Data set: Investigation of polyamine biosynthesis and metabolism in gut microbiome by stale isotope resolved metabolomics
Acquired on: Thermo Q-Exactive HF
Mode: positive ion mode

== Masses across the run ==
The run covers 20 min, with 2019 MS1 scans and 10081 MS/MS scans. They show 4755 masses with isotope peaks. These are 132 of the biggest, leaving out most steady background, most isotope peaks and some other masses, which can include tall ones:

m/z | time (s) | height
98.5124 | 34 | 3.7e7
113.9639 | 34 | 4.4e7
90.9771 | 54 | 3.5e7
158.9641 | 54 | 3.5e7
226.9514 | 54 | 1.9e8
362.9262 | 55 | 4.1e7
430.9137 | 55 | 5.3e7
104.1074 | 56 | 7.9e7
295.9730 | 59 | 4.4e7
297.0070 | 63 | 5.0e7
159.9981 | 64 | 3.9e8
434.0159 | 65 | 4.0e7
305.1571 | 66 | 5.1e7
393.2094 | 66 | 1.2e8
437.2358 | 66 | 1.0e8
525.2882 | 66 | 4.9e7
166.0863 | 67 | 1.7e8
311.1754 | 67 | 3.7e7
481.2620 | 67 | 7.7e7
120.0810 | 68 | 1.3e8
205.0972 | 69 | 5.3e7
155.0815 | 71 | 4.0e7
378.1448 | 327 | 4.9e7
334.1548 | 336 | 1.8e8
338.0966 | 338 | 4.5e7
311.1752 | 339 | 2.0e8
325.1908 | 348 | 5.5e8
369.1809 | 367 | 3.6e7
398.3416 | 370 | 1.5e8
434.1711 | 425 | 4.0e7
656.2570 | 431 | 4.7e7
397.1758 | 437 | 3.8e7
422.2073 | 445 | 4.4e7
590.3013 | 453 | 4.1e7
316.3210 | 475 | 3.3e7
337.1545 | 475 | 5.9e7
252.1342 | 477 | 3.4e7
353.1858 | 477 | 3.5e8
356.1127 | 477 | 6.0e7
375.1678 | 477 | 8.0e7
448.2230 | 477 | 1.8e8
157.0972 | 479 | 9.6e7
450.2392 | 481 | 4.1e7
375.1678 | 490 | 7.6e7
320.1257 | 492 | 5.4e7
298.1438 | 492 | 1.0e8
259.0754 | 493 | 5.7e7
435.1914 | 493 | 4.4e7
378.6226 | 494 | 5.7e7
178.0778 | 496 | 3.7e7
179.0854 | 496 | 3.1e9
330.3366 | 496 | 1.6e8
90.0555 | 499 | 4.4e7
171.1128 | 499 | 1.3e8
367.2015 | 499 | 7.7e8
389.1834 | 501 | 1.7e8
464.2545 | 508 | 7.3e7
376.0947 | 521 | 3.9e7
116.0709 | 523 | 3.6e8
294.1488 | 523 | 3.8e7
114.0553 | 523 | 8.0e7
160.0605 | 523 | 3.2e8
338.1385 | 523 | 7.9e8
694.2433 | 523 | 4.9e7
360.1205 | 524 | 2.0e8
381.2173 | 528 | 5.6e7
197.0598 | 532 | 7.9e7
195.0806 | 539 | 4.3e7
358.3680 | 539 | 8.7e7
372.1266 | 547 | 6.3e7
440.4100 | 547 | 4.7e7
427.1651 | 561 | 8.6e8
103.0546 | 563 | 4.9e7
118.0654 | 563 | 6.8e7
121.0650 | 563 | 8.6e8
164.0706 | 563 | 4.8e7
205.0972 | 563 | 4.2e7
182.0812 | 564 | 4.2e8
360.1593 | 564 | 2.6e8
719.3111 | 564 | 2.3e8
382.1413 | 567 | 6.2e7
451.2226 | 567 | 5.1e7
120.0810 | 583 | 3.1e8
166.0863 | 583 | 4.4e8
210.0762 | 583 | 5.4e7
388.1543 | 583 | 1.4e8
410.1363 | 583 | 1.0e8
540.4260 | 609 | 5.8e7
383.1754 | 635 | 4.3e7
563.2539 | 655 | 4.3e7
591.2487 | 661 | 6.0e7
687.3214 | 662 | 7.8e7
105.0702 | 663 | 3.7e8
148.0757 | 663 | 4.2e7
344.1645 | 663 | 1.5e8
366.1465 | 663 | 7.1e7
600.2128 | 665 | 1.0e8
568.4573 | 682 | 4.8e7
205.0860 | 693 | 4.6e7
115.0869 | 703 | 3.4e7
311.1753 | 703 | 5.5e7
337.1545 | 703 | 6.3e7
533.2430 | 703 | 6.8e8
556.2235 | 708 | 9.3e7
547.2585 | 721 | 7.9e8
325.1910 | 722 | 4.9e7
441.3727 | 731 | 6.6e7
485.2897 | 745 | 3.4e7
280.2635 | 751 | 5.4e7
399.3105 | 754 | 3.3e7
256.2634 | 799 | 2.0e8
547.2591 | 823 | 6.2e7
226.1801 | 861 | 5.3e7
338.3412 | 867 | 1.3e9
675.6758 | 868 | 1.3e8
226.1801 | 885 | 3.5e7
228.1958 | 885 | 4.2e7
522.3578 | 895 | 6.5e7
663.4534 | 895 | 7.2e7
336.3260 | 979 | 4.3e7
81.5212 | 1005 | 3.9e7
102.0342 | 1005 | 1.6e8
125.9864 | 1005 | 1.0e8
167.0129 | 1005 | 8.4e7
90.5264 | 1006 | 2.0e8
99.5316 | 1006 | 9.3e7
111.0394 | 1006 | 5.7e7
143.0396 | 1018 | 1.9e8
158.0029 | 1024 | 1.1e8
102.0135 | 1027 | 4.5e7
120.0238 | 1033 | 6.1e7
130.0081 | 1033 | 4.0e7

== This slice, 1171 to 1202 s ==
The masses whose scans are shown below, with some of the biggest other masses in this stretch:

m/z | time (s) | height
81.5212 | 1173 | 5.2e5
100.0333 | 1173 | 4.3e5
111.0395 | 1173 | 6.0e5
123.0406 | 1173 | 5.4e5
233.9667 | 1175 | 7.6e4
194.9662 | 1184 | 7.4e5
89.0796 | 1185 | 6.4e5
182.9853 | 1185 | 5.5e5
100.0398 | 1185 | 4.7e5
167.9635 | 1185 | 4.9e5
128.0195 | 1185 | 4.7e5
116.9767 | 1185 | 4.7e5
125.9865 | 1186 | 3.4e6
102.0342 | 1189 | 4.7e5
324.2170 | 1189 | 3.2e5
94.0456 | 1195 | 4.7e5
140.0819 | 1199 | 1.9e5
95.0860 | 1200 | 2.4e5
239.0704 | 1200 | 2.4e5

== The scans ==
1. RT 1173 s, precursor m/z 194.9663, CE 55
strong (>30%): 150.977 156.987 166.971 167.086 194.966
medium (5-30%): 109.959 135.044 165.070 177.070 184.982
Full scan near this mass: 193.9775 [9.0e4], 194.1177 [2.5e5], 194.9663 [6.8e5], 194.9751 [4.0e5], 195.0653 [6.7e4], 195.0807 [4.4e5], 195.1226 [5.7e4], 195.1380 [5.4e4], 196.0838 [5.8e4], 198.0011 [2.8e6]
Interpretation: Precursor loses CO to 166.971, CO2 to 150.977. Formula: undetermined. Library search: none. The spectrum may be mixed.

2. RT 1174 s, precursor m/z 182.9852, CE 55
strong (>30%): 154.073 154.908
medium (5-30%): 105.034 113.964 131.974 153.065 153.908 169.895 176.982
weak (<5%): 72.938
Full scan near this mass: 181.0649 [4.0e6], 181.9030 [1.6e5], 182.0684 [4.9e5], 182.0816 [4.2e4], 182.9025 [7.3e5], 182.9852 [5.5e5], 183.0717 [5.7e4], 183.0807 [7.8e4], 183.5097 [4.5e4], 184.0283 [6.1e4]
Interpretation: Reads as inorganic or metal-containing ion. Confidence 0.80. The spectrum may be mixed.

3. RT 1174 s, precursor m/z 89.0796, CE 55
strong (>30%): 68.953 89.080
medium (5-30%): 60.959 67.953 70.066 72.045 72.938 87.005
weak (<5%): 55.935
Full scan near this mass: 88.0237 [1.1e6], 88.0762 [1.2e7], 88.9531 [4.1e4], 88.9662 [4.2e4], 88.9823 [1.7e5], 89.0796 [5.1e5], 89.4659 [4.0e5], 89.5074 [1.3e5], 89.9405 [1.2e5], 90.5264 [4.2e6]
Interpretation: Formula: undetermined. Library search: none. The spectrum may be mixed.

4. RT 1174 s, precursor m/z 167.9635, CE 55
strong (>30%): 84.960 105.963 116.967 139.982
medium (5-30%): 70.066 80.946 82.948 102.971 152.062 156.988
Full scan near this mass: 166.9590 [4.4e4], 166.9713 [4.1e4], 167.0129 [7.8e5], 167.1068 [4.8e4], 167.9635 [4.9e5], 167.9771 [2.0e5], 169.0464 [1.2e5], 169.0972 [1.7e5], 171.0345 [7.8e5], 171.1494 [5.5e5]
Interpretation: Reads as inorganic or metal-containing ion. Confidence 0.80.

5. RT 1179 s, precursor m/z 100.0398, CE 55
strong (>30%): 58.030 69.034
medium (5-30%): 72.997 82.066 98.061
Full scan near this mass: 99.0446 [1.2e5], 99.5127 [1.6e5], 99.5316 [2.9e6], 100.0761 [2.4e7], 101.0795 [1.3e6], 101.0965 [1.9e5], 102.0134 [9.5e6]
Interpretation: Best ion formula, uncertain: C4H6NO2+. The spectrum may be mixed.

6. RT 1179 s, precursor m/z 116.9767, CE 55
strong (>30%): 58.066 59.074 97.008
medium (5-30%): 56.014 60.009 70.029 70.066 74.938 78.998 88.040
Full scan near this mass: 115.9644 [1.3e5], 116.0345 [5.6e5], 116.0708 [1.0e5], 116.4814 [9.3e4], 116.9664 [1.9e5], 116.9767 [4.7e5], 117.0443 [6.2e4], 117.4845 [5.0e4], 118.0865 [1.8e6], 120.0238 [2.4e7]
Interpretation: Formula: undetermined. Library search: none.

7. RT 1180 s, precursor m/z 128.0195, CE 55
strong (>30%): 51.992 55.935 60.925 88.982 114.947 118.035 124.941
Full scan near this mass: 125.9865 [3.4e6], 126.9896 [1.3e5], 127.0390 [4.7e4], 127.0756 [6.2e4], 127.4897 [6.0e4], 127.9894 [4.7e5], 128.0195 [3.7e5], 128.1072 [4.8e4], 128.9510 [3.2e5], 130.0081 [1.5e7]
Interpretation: Reads as inorganic or metal-containing ion. Confidence 0.65. The spectrum may be mixed.

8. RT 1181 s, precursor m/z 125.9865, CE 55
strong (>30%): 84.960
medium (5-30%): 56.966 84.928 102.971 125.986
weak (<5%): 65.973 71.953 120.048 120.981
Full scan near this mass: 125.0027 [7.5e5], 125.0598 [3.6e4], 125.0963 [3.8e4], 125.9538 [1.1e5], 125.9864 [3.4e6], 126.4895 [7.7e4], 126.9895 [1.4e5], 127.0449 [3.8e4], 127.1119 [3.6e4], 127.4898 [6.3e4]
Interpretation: Likely calcium adduct ion: CaC3H4NO2+. Confidence 0.65.

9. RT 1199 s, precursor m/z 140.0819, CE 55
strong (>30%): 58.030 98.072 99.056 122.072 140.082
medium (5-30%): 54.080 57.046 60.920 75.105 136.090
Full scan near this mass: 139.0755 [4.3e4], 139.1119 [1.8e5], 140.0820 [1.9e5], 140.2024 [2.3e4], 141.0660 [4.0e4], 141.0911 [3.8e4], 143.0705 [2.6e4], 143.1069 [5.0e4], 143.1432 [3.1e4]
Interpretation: Ion formula C6H10N3O+; adduct and structure open. Confidence 1.00. Class: Organonitrogen compounds.
Peak formulas, by exact mass:
- 57.046: C2H5N2+ (loss of C4H5NO)
- 58.030: C2H4NO+ (loss of C4H6N2)
- 98.072: C4H8N3+ (loss of C2H2O)
- 99.056: C4H7N2O+ (loss of C2H3N)
- 122.072: C6H8N3+ (loss of H2O)
- 140.082: precursor

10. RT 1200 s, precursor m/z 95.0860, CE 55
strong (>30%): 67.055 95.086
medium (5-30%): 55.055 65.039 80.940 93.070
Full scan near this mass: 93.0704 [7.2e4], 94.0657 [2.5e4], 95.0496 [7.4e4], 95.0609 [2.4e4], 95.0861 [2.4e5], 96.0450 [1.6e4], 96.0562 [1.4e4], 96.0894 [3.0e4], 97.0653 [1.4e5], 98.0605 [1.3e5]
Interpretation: Ion formula C7H11+; adduct and structure open. Confidence 1.00.
Peak formulas, by exact mass:
- 55.055: C4H7+ (loss of C3H4)
- 65.039: C5H5+ (loss of C2H6)
- 67.055: C5H7+ (loss of C2H4)
- 95.086: precursor

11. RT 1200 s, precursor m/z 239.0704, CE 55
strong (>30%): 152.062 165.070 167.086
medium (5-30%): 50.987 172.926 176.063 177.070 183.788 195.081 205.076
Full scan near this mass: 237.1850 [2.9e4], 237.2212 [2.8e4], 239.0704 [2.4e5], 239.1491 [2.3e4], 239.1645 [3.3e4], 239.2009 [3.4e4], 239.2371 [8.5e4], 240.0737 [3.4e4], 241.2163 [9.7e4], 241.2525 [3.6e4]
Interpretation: Ion formula C15H11O3+; adduct and structure open. Confidence 1.00.
Peak formulas, by exact mass:
- 152.062: C12H8+•
- 165.070: C13H9+ (loss of C2H2O3)
- 167.086: C13H11+ (loss of C2O3)
- 176.063: C14H8+•
- 177.070: C14H9+ (loss of CH2O3)
- 195.081: C14H11O+ (loss of CO2)

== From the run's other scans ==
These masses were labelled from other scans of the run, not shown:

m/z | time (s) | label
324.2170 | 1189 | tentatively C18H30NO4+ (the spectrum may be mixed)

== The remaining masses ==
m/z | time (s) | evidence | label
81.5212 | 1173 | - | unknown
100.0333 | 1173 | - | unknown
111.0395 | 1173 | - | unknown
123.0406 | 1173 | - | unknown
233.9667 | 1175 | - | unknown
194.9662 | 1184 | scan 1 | unknown
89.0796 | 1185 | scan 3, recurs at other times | unknown (perhaps background, or a peak's tail)
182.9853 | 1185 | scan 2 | probably an inorganic or metal-containing ion
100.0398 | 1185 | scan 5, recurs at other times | tentatively C4H6NO2+ (the spectrum may be mixed) (perhaps background, or a peak's tail)
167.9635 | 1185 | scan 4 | probably an inorganic or metal-containing ion
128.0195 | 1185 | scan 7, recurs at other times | probably an inorganic or metal-containing ion (perhaps background, or a peak's tail)
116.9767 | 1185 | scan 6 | unknown
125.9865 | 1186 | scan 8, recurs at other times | probably a calcium adduct ion (perhaps background, or a peak's tail)
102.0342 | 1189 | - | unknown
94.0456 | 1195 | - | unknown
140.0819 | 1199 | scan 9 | C6H10N3O+
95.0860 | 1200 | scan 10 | C7H11+
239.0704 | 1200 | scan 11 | C15H11O3+